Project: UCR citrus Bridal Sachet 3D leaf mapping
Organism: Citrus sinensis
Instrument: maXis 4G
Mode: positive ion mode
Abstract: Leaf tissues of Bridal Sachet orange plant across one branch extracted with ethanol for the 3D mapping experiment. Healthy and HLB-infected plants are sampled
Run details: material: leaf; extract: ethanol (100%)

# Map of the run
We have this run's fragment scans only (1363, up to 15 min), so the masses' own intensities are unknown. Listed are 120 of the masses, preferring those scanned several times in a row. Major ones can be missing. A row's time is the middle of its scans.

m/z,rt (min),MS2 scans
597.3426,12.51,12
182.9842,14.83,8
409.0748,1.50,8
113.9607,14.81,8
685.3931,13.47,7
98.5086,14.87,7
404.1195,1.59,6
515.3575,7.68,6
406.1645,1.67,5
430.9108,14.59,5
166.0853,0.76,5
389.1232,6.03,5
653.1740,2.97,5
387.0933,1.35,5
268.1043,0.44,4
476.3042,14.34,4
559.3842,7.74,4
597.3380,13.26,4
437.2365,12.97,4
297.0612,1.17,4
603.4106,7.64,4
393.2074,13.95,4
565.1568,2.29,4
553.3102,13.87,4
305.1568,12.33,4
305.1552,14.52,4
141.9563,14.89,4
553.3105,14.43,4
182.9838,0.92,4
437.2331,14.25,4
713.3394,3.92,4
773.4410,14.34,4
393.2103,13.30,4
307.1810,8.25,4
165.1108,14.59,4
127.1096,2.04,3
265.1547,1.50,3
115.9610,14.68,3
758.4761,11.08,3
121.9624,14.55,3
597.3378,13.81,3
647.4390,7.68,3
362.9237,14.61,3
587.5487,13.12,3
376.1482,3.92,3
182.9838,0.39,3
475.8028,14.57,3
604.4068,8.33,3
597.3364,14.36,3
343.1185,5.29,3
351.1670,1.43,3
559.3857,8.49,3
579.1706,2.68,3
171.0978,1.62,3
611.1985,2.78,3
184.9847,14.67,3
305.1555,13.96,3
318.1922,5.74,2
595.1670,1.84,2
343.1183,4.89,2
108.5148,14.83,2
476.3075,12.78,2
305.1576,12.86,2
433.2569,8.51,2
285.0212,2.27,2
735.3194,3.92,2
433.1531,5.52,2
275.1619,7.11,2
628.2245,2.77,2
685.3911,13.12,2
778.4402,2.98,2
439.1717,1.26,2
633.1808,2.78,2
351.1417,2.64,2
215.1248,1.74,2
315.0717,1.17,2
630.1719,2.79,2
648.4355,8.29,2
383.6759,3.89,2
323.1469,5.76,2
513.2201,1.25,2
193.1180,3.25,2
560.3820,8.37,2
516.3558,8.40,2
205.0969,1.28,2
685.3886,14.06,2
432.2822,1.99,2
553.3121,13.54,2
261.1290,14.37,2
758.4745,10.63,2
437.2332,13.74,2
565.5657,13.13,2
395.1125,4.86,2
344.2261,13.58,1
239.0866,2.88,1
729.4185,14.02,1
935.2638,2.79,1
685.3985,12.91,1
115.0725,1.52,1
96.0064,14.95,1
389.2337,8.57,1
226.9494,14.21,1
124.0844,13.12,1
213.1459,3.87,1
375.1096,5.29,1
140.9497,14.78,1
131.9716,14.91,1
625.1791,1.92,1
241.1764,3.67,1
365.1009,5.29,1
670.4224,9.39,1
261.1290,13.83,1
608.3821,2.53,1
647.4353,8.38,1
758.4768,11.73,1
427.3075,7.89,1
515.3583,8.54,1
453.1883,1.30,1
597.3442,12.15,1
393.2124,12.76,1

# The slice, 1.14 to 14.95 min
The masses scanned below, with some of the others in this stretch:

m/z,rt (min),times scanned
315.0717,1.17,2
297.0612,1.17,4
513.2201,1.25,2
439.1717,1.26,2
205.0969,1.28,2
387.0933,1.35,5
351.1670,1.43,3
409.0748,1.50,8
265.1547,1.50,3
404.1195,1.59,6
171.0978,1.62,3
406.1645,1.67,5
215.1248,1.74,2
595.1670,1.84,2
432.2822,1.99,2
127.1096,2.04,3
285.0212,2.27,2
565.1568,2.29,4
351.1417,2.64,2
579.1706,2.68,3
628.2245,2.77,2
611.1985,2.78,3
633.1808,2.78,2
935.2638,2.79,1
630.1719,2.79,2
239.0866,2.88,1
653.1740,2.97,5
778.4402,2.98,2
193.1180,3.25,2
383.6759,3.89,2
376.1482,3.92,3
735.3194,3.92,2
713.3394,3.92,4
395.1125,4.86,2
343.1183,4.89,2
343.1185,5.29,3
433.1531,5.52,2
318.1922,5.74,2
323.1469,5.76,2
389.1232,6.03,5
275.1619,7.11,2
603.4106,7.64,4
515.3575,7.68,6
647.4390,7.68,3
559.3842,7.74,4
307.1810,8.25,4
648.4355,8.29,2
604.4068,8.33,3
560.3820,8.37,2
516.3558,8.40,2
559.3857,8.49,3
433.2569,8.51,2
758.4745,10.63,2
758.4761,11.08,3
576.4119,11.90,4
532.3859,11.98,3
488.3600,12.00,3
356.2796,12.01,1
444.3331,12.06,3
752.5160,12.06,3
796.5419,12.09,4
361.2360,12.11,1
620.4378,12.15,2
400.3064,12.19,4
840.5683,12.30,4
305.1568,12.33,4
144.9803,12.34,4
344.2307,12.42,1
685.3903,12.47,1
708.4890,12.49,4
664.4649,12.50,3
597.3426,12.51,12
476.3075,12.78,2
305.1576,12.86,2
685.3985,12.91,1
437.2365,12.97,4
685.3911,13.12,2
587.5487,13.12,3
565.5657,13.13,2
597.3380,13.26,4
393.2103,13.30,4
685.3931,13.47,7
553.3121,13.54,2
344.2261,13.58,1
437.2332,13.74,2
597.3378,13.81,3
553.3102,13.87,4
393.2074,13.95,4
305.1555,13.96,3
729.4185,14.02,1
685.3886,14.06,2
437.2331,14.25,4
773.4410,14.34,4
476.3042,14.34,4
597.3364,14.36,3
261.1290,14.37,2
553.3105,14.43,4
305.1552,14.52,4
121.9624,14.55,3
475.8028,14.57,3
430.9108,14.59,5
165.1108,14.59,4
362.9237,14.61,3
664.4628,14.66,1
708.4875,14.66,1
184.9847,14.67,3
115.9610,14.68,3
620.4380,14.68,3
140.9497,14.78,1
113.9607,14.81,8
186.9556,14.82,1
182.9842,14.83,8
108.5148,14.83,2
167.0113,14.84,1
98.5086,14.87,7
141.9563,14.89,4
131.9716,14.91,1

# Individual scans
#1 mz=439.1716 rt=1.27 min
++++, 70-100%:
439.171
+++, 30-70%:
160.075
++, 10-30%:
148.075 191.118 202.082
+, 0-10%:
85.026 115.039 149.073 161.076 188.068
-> Likely formula C20H26N2O9 ([M+H]+, ion C20H27N2O9+). A better scan would help confirm this. Confidence 0.93.
Structure candidates for C20H26N2O9 [M+H]+, most likely first: CNCCc1c[nH]c2ccc(OC3OC(COC(=O)CC(=O)O)C(O)C(O)C3O)cc12 (in silico): 0.16; not listed: 0.84
Assigned peaks: 115.039 C5H7O3+; 148.075 C9H10NO+; 160.075 C10H10NO+; 191.118 C11H15N2O+; 439.171 precursor

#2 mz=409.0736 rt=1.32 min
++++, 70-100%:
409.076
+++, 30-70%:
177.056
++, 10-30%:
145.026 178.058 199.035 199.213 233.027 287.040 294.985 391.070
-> [M+Na]+ of C16H18O11, probably O-Feruloylgalactaric acid, COc1cc(C=CC(=O)OC(C(=O)O)C(O)C(O)C(O)C(=O)O)ccc1O. Confidence 0.80. Class: Organooxygen compounds. A better scan would help confirm this.
Structure candidates for C16H18O11 [M+Na]+, most likely first: O-Feruloylgalactaric acid, COc1cc(C=CC(=O)OC(C(=O)O)C(O)C(O)C(O)C(=O)O)ccc1O: 0.80; not listed: 0.20
Assigned peaks: 145.026 C7H6NaO2+; 177.056 C10H9O3+ feruloyl acylium; 199.035 C10H8NaO3+; 287.040 C11H11O9+; 409.076 precursor

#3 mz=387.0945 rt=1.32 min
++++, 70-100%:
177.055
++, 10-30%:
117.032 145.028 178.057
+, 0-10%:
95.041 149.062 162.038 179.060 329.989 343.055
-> Likely formula C16H18O11 ([M+H]+, ion C16H19O11+). A better scan would help confirm this. Confidence 0.92.
Structure candidates for C16H18O11 [M+H]+, most likely first: O-Feruloylgalactaric acid, COc1cc(C=CC(=O)OC(C(=O)O)C(O)C(O)C(O)C(=O)O)ccc1O: 0.26; not listed: 0.74
Assigned peaks: 117.032 C8H5O+; 145.028 C9H5O2+; 177.055 C10H9O3+

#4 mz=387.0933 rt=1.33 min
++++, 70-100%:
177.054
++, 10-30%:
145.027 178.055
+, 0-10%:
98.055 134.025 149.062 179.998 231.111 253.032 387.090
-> Likely formula C16H18O11 ([M+H]+, ion C16H19O11+). A better scan would help confirm this. Confidence 0.92.
Structure candidates for C16H18O11 [M+H]+, most likely first: O-Feruloylgalactaric acid, COc1cc(C=CC(=O)OC(C(=O)O)C(O)C(O)C(O)C(=O)O)ccc1O: 0.26; not listed: 0.74
Assigned peaks: 145.027 C9H5O2+; 177.054 C10H9O3+; 253.032 C11H9O7+; 387.090 precursor

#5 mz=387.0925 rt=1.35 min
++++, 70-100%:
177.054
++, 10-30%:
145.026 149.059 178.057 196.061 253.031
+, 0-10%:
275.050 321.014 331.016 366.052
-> Likely formula C16H18O11 ([M+H]+, ion C16H19O11+). A better scan would help confirm this. Confidence 0.92.
Structure candidates for C16H18O11 [M+H]+, most likely first: O-Feruloylgalactaric acid, COc1cc(C=CC(=O)OC(C(=O)O)C(O)C(O)C(O)C(=O)O)ccc1O: 0.26; not listed: 0.74
Assigned peaks: 149.059 C9H9O2+; 177.054 C10H9O3+

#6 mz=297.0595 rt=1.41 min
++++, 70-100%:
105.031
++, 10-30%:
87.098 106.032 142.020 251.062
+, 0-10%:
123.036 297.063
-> Tentative composition C13H13O8+. A better scan would help confirm this. Some main peaks are unassigned, so the spectrum may be mixed.

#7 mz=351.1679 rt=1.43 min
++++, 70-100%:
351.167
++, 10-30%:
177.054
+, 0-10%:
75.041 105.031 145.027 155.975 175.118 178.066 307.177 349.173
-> Likely formula C16H22N4O5 ([M+H]+, ion C16H23N4O5+). A better scan would help confirm this. Confidence 0.78.
Structure candidates for C16H22N4O5 [M+H]+, most likely first: COc1cc(C=CC(=O)NC(CCCNC(=N)N)C(=O)O)ccc1O (in silico): 0.08; COc1ccc(C=CC(=O)NC(CCCN=C(N)N)C(=O)O)cc1O: 0.05; COc1cc(C=CC(=O)OC(=O)C(N)CCCN=C(N)N)ccc1O: 0.03; not listed: 0.84
Assigned peaks: 145.027 C9H5O2+; 175.118 C6H15N4O2+; 177.054 C10H9O3+; 307.177 C15H23N4O3+; 351.167 precursor

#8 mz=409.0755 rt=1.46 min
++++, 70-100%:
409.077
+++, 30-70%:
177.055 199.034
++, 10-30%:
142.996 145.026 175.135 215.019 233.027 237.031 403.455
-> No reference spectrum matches. Ranked ion formulas (unconfirmed): C13H18ClN4O9+, score 0.08. Fragments with one fitting formula: 142.996 C5H3O5+.

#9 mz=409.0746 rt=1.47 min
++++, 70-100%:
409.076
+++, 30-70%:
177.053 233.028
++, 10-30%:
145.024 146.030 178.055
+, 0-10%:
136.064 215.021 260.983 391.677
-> [M+Na]+ of C16H18O11, probably O-Feruloylgalactaric acid, COc1cc(C=CC(=O)OC(C(=O)O)C(O)C(O)C(O)C(=O)O)ccc1O. A better scan would help confirm this. Confidence 0.80.
Structure candidates for C16H18O11 [M+Na]+, most likely first: O-Feruloylgalactaric acid, COc1cc(C=CC(=O)OC(C(=O)O)C(O)C(O)C(O)C(=O)O)ccc1O: 0.80; not listed: 0.20
Assigned peaks: 145.024 C7H6NaO2+; 233.028 C8H9O8+; 260.983 C6H6NaO10+; 409.076 precursor

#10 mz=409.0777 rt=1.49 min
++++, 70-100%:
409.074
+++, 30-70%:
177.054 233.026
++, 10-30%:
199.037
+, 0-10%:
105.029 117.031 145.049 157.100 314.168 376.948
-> [M+Na]+ of C16H18O11; best candidate, uncertain: O-Feruloylgalactaric acid, COc1cc(C=CC(=O)OC(C(=O)O)C(O)C(O)C(O)C(=O)O)ccc1O. Confidence 0.66.
Structure candidates for C16H18O11 [M+Na]+, most likely first: O-Feruloylgalactaric acid, COc1cc(C=CC(=O)OC(C(=O)O)C(O)C(O)C(O)C(=O)O)ccc1O: 0.66; not listed: 0.34
Assigned peaks: 117.031 C6H6NaO+; 145.049 C6H9O4+; 177.054 C10H9O3+; 233.026 C6H10NaO8+; 409.074 precursor

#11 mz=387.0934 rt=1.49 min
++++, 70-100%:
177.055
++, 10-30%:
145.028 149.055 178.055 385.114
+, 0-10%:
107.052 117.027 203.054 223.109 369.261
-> Likely formula C16H18O11 ([M+H]+, ion C16H19O11+). A better scan would help confirm this. Confidence 0.92.
Structure candidates for C16H18O11 [M+H]+, most likely first: O-Feruloylgalactaric acid, COc1cc(C=CC(=O)OC(C(=O)O)C(O)C(O)C(O)C(=O)O)ccc1O: 0.26; not listed: 0.74
Assigned peaks: 145.028 C9H5O2+; 177.055 C10H9O3+; 203.054 C8H11O6+

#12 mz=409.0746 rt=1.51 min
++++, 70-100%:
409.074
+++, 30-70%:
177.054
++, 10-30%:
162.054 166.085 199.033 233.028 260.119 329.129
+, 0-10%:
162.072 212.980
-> Tentative composition C16H18NaO11+. Confidence 0.60.
Structure candidates for C16H18O11 [M+Na]+, most likely first: O-Feruloylgalactaric acid, COc1cc(C=CC(=O)OC(C(=O)O)C(O)C(O)C(O)C(=O)O)ccc1O: 0.14; not listed: 0.86
Assigned peaks: 177.054 C10H9O3+; 233.028 C8H9O8+; 409.074 precursor

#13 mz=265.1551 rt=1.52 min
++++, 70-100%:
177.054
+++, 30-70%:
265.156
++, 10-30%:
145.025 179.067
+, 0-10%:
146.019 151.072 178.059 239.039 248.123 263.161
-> [M+H]+ of C14H20N2O3, probably Feruloylputrescine, COc1cc(C=CC(=O)NCCCCN)ccc1O. A better scan would help confirm this. Confidence 0.72.
Structure candidates for C14H20N2O3 [M+H]+, most likely first: Feruloylputrescine, COc1cc(C=CC(=O)NCCCCN)ccc1O: 0.72; COc1ccc(C=CC(=O)NCCCCN)cc1O: 0.06; not listed: 0.22
Assigned peaks: 177.054 C10H9O3+ feruloyl acylium; 265.156 precursor

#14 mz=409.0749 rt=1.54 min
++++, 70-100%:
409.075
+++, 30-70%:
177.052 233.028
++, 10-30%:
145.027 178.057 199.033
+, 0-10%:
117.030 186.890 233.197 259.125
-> Likely formula C16H18O11 ([M+Na]+, ion C16H18NaO11+). A better scan would help confirm this. Confidence 0.72.
Structure candidates for C16H18O11 [M+Na]+, most likely first: O-Feruloylgalactaric acid, COc1cc(C=CC(=O)OC(C(=O)O)C(O)C(O)C(O)C(=O)O)ccc1O: 0.14; not listed: 0.86
Assigned peaks: 117.030 C6H6NaO+; 409.075 precursor

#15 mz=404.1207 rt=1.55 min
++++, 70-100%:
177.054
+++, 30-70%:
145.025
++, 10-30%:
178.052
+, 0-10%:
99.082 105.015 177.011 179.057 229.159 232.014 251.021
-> Tentative composition C16H22NO11+. Another ion of the same compound would help confirm this. Confidence 0.80.
Assigned peaks: 177.054 C10H9O3+

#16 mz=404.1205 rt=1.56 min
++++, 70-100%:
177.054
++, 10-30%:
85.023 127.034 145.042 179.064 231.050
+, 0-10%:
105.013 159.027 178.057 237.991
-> Tentative composition C16H22NO11+. Another ion of the same compound would help confirm this. Confidence 0.85.
Assigned peaks: 159.027 C6H7O5+; 177.054 C10H9O3+; 231.050 C9H11O7+

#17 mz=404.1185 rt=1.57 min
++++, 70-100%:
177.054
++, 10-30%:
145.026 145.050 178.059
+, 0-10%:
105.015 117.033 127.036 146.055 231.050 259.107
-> [M+NH4]+ of C16H18O11; probably O-Feruloylgalactaric acid, COc1cc(C=CC(=O)OC(C(=O)O)C(O)C(O)C(O)C(=O)O)ccc1O or a near isomer. Confidence 0.74.
Structure candidates for C16H18O11 [M+NH4]+, most likely first: O-Feruloylgalactaric acid, COc1cc(C=CC(=O)OC(C(=O)O)C(O)C(O)C(O)C(=O)O)ccc1O: 0.45; not listed: 0.55
Assigned peaks: 117.033 C8H5O+; 145.050 C6H9O4+; 177.054 C10H9O3+; 231.050 C9H11O7+

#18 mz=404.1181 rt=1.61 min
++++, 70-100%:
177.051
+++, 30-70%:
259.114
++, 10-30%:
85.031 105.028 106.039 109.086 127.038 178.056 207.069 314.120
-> Tentative composition C16H22NO11+. A better scan would help confirm this. Some main peaks are unassigned, so the spectrum may be mixed.

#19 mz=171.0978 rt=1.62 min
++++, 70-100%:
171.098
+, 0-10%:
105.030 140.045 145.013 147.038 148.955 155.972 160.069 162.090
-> Tentative composition C7H16NaO3+. Another ion of the same compound would help confirm this.

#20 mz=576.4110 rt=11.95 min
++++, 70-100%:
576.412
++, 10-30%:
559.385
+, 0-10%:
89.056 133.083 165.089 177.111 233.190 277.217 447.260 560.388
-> [M+NH4]+ of C30H54O9, probably Anapoe-X-114, CC(C)(C)CC(C)(C)c1ccc(OCCOCCOCCOCCOCCOCCOCCOCCO)cc1. Confidence 0.75. Class: Benzene and substituted derivatives.
Structure candidates for C30H54O9 [M+NH4]+, most likely first: Anapoe-X-114, CC(C)(C)CC(C)(C)c1ccc(OCCOCCOCCOCCOCCOCCOCCOCCO)cc1: 0.75; CCCCCCCCc1ccc(OCCOCCOCCOCCOCCOCCOCCOCCO)cc1: 0.04; not listed: 0.21
Assigned peaks: 165.089 C10H13O2+; 177.111 C8H17O4+ from *CCOCCOCCOCCO; 277.217 C18H29O2+ from *CCOCCOc1ccc(C(C)(C)CC(C)(C)C)cc1; 447.260 C22H39O9+ from *c1ccc(OCCOCCOCCOCCOCCOCCOCCOCCO)cc1; 559.385 C30H55O9+; 576.412 precursor

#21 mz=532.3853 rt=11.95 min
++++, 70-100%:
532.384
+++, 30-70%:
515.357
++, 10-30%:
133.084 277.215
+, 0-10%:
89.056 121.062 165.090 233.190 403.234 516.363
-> [M+NH4]+ of C28H50O8, probably CC(C)(C)CC(C)(C)c1ccc(OCCOCCOCCOCCOCCOCCOCCO)cc1. Confidence 0.76. Class: Benzene and substituted derivatives.
Structure candidates for C28H50O8 [M+NH4]+, most likely first: CC(C)(C)CC(C)(C)c1ccc(OCCOCCOCCOCCOCCOCCOCCO)cc1: 0.76; CCCCCC(C)(C)c1ccc(OCCOCCOCCOCCOCCOCCOCCO)cc1: 0.04; not listed: 0.20
Assigned peaks: 165.090 C10H13O2+; 277.215 C18H29O2+ from *CCOCCOc1ccc(C(C)(C)CC(C)(C)C)cc1; 403.234 C20H35O8+ from *c1ccc(OCCOCCOCCOCCOCCOCCOCCO)cc1; 515.357 C28H51O8+; 532.384 precursor

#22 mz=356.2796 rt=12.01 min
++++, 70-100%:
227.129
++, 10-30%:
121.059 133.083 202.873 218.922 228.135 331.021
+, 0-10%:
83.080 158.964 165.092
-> Tentative composition C20H38NO4+. A better scan would help confirm this.

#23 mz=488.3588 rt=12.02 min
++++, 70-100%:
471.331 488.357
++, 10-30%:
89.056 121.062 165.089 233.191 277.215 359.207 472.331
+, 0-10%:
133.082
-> [M+NH4]+ of C26H46O7, probably CC(C)(C)CC(C)(C)c1ccc(OCCOCCOCCOCCOCCOCCO)cc1. A better scan would help confirm this. Confidence 0.73.
Structure candidates for C26H46O7 [M+NH4]+, most likely first: CC(C)(C)CC(C)(C)c1ccc(OCCOCCOCCOCCOCCOCCO)cc1: 0.73; not listed: 0.27
Assigned peaks: 165.089 C10H13O2+; 359.207 C18H31O7+ from *c1ccc(OCCOCCOCCOCCOCCOCCO)cc1; 471.331 C26H47O7+; 488.357 precursor

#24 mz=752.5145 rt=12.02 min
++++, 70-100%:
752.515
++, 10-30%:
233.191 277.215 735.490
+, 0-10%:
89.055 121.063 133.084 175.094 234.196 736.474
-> Tentative composition C38H74NO13+. Confidence 0.83.
Structure candidates for C38H70O13 [M+NH4]+, most likely first: CCCCCCCCc1ccc(OCCOCCOCCOCCOCCOCCOCCOCCOCCOCCOCCOCCO)cc1: 0.07; CC(C)(C)CC(C)(C)c1ccc(OCCOCCOCCOCCOCCOCCOCCOCCOCCOCCOCCOCCO)cc1: 0.06; not listed: 0.87
Assigned peaks: 277.215 C18H29O2+; 735.490 C38H71O13+; 752.515 precursor

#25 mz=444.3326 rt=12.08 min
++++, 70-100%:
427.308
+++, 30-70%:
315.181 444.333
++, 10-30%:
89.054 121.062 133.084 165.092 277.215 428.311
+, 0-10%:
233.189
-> Ion formula C24H46NO6+; adduct and structure open. A better scan would help confirm this.

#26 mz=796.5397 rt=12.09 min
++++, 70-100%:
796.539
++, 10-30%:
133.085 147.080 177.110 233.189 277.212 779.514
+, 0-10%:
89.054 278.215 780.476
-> Ion formula C40H78NO14+; adduct and structure open. A better scan would help confirm this. Confidence 0.95.
Assigned peaks: 147.080 C10H11O+; 177.110 C8H17O4+; 277.212 C18H29O2+; 779.514 C40H75O14+; 796.539 precursor

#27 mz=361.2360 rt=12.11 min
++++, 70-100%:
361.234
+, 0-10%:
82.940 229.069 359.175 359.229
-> Tentative composition C20H34NaO4+. A better scan would help confirm this.

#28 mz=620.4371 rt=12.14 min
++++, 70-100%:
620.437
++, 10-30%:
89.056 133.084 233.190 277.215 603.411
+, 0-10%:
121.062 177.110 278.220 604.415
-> [M+NH4]+ of C32H58O10; best candidate, uncertain: Igepal CA, CC(C)(C)CC(C)(C)c1ccc(OCCOCCOCCOCCOCCOCCOCCOCCOCCO)cc1. Confidence 0.58.
Structure candidates for C32H58O10 [M+NH4]+, most likely first: Igepal CA, CC(C)(C)CC(C)(C)c1ccc(OCCOCCOCCOCCOCCOCCOCCOCCOCCO)cc1: 0.58; CCCCCCCCc1ccc(OCCOCCOCCOCCOCCOCCOCCOCCOCCO)cc1: 0.13; not listed: 0.29
Assigned peaks: 177.110 C8H17O4+; 277.215 C18H29O2+; 603.411 C32H59O10+; 620.437 precursor

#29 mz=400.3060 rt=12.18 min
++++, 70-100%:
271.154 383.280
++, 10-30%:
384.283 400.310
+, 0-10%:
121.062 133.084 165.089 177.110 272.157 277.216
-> [M+NH4]+ of C22H38O5; best candidate, uncertain: Triton X-45(n=4), CC(C)(C)CC(C)(C)c1ccc(OCCOCCOCCOCCO)cc1. Confidence 0.67.
Structure candidates for C22H38O5 [M+NH4]+, most likely first: Triton X-45(n=4), CC(C)(C)CC(C)(C)c1ccc(OCCOCCOCCOCCO)cc1: 0.67; CCCCCC(C)(C)c1ccc(OCCOCCOCCOCCO)cc1: 0.03; not listed: 0.30
Assigned peaks: 165.089 C10H13O2+; 271.154 C14H23O5+; 383.280 C22H39O5+

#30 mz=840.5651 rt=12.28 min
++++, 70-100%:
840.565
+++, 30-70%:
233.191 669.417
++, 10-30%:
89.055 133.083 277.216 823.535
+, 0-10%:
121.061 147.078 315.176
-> Ion formula C42H82NO15+; adduct and structure open. A better scan would help confirm this.

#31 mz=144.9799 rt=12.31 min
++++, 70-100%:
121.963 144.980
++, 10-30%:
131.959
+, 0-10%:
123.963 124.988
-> Likely inorganic or metal-containing ion. A better scan would help confirm this. Confidence 0.71.

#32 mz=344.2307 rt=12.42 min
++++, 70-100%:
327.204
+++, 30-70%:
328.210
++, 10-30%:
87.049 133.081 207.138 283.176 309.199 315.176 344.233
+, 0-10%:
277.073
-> Ion formula C14H34NO8+; adduct and structure open. A better scan would help confirm this.

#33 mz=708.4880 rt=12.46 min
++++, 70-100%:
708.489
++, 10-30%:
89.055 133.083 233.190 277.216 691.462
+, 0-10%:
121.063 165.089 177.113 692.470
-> [M+NH4]+ of C36H66O12; best candidate, uncertain: Octoxynol-11, CC(C)(C)CC(C)(C)c1ccc(OCCOCCOCCOCCOCCOCCOCCOCCOCCOCCOCCO)cc1. Confidence 0.50.
Structure candidates for C36H66O12 [M+NH4]+, most likely first: Octoxynol-11, CC(C)(C)CC(C)(C)c1ccc(OCCOCCOCCOCCOCCOCCOCCOCCOCCOCCOCCO)cc1: 0.50; CCCCCCCCc1ccc(OCCOCCOCCOCCOCCOCCOCCOCCOCCOCCOCCO)cc1: 0.11; not listed: 0.39
Assigned peaks: 165.089 C10H13O2+; 177.113 C8H17O4+; 277.216 C18H29O2+; 691.462 C36H67O12+; 708.489 precursor

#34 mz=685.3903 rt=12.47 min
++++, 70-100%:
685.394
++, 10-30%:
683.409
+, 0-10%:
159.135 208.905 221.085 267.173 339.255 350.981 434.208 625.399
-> Ion formula C34H62KO11+; adduct and structure open. Another ion of the same compound would help confirm this.

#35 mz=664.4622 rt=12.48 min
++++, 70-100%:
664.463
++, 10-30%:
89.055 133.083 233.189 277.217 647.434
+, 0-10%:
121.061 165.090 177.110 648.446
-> Tentatively Oxtoxynol-10, CC(C)(C)CC(C)(C)c1ccc(OCCOCCOCCOCCOCCOCCOCCOCCOCCOCCO)cc1 or a related isomer (C34H62O11, [M+NH4]+). Confidence 0.51.
Structure candidates for C34H62O11 [M+NH4]+, most likely first: Oxtoxynol-10, CC(C)(C)CC(C)(C)c1ccc(OCCOCCOCCOCCOCCOCCOCCOCCOCCOCCO)cc1: 0.36; CCCCCCCCc1ccc(OCCOCCOCCOCCOCCOCCOCCOCCOCCOCCO)cc1: 0.10; not listed: 0.54
Assigned peaks: 165.090 C10H13O2+; 177.110 C8H17O4+; 277.217 C18H29O2+; 647.434 C34H63O11+; 664.463 precursor

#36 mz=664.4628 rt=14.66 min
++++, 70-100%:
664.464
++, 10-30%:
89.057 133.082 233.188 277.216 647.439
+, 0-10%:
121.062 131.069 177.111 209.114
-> Tentative composition C34H66NO11+. A better scan would help confirm this.

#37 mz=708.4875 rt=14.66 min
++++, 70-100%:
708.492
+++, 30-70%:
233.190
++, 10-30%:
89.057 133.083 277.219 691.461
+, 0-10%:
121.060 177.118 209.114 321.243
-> Ion formula C36H70NO12+; adduct and structure open. A better scan would help confirm this.

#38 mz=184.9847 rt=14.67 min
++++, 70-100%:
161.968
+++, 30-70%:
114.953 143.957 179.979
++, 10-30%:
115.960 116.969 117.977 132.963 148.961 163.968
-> Likely inorganic or metal-containing ion. Confidence 0.80.

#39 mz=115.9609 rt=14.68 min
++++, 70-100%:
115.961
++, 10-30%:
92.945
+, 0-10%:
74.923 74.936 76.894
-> Likely inorganic or metal-containing ion. Confidence 0.80.

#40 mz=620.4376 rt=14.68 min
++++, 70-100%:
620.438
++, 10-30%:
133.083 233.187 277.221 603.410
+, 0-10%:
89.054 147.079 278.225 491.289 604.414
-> Tentative composition C32H62NO10+. A better scan would help confirm this.

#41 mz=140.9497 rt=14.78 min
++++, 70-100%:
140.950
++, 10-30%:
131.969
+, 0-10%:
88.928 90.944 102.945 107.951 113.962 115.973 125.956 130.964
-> Likely inorganic or metal-containing ion. A better scan would help confirm this. Confidence 0.65.

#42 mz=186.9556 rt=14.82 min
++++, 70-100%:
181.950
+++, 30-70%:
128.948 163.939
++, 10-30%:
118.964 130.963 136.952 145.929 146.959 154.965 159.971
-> Likely inorganic or metal-containing ion. A better scan would help confirm this. Confidence 0.78.

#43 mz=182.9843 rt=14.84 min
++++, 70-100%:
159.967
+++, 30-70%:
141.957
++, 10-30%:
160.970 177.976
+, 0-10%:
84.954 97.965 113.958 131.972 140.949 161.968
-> Likely inorganic or metal-containing ion. Confidence 0.80.

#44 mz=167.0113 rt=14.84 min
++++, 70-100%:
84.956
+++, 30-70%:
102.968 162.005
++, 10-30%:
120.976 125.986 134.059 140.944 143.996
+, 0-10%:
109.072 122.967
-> Likely inorganic or metal-containing ion. Confidence 0.80.

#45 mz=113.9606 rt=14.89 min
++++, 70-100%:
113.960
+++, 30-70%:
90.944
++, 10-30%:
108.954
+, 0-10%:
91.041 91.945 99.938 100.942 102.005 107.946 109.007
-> Likely inorganic or metal-containing ion. Confidence 0.80.

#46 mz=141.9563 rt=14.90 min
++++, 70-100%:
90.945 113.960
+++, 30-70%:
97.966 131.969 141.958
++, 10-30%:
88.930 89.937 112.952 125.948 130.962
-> Likely inorganic or metal-containing ion. Confidence 0.80.

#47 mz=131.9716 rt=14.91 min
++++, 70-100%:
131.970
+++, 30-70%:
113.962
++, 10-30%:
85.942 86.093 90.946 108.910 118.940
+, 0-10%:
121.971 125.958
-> Likely inorganic or metal-containing ion. Confidence 0.80.

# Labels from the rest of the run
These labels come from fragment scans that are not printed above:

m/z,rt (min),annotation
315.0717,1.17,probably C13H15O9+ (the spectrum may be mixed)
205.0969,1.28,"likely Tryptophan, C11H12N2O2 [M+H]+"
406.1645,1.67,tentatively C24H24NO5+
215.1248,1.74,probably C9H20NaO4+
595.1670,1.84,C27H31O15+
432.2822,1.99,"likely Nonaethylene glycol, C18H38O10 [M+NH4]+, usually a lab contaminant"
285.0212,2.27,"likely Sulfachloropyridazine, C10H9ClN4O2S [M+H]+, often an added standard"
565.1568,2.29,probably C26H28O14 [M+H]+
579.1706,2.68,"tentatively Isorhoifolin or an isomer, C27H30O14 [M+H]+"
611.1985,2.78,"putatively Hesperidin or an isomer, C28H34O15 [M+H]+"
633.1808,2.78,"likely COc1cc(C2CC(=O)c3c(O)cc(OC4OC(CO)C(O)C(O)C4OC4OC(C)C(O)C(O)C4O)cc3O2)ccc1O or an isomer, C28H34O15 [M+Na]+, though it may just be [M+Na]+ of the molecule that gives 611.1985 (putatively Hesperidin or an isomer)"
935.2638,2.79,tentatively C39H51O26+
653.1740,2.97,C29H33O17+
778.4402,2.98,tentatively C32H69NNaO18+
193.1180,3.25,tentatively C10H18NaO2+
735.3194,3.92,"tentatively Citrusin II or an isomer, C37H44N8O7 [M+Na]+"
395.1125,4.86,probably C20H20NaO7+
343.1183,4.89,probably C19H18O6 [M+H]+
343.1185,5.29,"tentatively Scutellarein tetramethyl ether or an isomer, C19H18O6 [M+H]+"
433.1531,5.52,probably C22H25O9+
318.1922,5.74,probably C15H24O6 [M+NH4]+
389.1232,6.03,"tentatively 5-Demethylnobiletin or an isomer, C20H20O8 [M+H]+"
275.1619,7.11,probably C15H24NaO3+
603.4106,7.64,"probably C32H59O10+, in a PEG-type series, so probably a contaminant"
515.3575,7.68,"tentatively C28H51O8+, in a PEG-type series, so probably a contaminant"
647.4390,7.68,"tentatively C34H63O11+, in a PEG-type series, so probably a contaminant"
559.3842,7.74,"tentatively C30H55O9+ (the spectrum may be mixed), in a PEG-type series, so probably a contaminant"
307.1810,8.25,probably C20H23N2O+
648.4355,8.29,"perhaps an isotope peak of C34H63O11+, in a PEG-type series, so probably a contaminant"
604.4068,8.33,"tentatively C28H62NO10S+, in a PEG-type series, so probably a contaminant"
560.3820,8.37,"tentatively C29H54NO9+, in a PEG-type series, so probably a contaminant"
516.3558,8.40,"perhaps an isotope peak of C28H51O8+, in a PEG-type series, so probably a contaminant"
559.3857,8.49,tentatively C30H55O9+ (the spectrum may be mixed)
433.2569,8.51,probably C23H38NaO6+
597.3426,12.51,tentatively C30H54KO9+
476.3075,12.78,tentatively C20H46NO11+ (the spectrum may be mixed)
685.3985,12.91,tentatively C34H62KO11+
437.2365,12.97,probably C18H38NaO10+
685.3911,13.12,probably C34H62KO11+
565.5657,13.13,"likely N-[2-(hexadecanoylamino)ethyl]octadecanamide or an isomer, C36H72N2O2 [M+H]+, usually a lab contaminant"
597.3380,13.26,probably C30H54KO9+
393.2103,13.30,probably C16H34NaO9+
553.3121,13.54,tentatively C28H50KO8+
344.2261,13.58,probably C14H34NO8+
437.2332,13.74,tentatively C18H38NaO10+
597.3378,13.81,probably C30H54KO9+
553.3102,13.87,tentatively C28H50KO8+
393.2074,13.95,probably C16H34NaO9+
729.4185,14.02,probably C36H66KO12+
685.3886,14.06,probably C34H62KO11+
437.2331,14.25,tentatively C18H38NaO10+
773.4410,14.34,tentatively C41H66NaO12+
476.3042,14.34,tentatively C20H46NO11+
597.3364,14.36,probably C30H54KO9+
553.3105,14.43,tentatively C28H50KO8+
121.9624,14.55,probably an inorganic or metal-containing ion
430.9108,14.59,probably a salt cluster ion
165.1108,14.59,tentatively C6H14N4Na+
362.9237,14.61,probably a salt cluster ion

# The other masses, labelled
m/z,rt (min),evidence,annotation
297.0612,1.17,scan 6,tentatively C13H13O8+ (the spectrum may be mixed)
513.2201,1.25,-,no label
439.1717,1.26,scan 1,probably C20H26N2O9 [M+H]+
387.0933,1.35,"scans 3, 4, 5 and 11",probably C16H18O11 [M+H]+
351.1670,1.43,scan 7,probably C16H22N4O5 [M+H]+
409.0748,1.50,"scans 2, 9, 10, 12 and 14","likely O-Feruloylgalactaric acid, C16H18O11 [M+Na]+"
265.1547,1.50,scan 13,"likely Feruloylputrescine, C14H20N2O3 [M+H]+"
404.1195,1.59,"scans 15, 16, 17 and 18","likely O-Feruloylgalactaric acid or an isomer, C16H18O11 [M+NH4]+"
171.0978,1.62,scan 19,tentatively C7H16NaO3+
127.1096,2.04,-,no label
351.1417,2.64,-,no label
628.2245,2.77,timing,probably [M+NH4]+ of the molecule that gives 611.1985 (putatively Hesperidin or an isomer)
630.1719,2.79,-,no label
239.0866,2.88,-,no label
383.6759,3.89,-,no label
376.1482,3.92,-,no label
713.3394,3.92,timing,probably [M+H]+ of the molecule that gives 735.3194 (tentatively Citrusin II or an isomer)
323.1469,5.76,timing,probably [M+Na]+ of the molecule that gives 318.1922 (C15H24O6)
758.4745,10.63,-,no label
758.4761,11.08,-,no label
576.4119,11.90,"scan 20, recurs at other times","likely Anapoe-X-114, C30H54O9 [M+NH4]+, usually a lab contaminant (perhaps background, or a peak's tail)"
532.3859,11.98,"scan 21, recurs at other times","likely CC(C)(C)CC(C)(C)c1ccc(OCCOCCOCCOCCOCCOCCOCCO)cc1, C28H50O8 [M+NH4]+, usually a lab contaminant (perhaps background, or a peak's tail)"
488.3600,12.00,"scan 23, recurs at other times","likely CC(C)(C)CC(C)(C)c1ccc(OCCOCCOCCOCCOCCOCCO)cc1, C26H46O7 [M+NH4]+, usually a lab contaminant (perhaps background, or a peak's tail)"
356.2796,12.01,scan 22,tentatively C20H38NO4+
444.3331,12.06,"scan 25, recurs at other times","probably C24H46NO6+ (perhaps background, or a peak's tail)"
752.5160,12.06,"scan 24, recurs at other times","tentatively C38H74NO13+ (perhaps background, or a peak's tail)"
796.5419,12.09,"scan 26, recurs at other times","probably C40H78NO14+ (perhaps background, or a peak's tail)"
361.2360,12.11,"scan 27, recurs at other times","tentatively C20H34NaO4+ (perhaps background, or a peak's tail)"
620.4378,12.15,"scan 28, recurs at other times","tentatively Igepal CA, C32H58O10 [M+NH4]+, usually a lab contaminant (perhaps background, or a peak's tail)"
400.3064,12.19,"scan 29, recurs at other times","tentatively Triton X-45(n=4), C22H38O5 [M+NH4]+, usually a lab contaminant (perhaps background, or a peak's tail)"
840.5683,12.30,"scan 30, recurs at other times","probably C42H82NO15+ (perhaps background, or a peak's tail)"
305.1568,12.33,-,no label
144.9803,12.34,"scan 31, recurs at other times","probably an inorganic or metal-containing ion (perhaps background, or a peak's tail)"
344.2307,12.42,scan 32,probably C14H34NO8+
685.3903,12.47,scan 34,probably C34H62KO11+
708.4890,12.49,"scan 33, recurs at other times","tentatively Octoxynol-11, C36H66O12 [M+NH4]+, usually a lab contaminant (perhaps background, or a peak's tail)"
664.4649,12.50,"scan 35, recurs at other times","tentatively Oxtoxynol-10 or an isomer, C34H62O11 [M+NH4]+, usually a lab contaminant (perhaps background, or a peak's tail)"
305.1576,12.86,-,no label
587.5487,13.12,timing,"probably [M+Na]+ of the molecule that gives 565.5657 (likely N-[2-(hexadecanoylamino)ethyl]octadecanamide or an isomer), usually a lab contaminant"
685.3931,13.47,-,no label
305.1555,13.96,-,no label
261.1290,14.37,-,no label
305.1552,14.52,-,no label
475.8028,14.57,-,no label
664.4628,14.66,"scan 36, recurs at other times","tentatively C34H66NO11+ (perhaps background, or a peak's tail)"
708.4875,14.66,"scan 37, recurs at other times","probably C36H70NO12+ (perhaps background, or a peak's tail)"
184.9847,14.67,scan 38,probably an inorganic or metal-containing ion
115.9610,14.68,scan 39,probably an inorganic or metal-containing ion
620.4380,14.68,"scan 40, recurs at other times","tentatively C32H62NO10+ (perhaps background, or a peak's tail)"
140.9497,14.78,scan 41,probably an inorganic or metal-containing ion
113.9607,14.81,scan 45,probably an inorganic or metal-containing ion
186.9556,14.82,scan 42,probably an inorganic or metal-containing ion
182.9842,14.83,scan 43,probably an inorganic or metal-containing ion
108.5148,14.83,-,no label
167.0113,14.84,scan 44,probably an inorganic or metal-containing ion
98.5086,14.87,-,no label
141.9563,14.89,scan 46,probably an inorganic or metal-containing ion
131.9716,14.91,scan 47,probably an inorganic or metal-containing ion

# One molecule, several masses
- At 2.78 min, 2 masses probably come from one molecule, putatively Hesperidin or an isomer (C28H34O15): 611.1985 [M+H]+ and 628.2245 [M+NH4]+.
- At 3.92 min, 2 masses probably come from one molecule, tentatively Citrusin II or an isomer (C37H44N8O7): 735.3194 [M+Na]+ and 713.3394 [M+H]+.
- At 5.74 min, 2 masses probably come from one molecule, C15H24O6: 318.1922 [M+NH4]+ and 323.1469 [M+Na]+.
- At 13.13 min, 2 masses probably come from one molecule, likely N-[2-(hexadecanoylamino)ethyl]octadecanamide or an isomer (C36H72N2O2), usually a lab contaminant: 565.5657 [M+H]+ and 587.5487 [M+Na]+.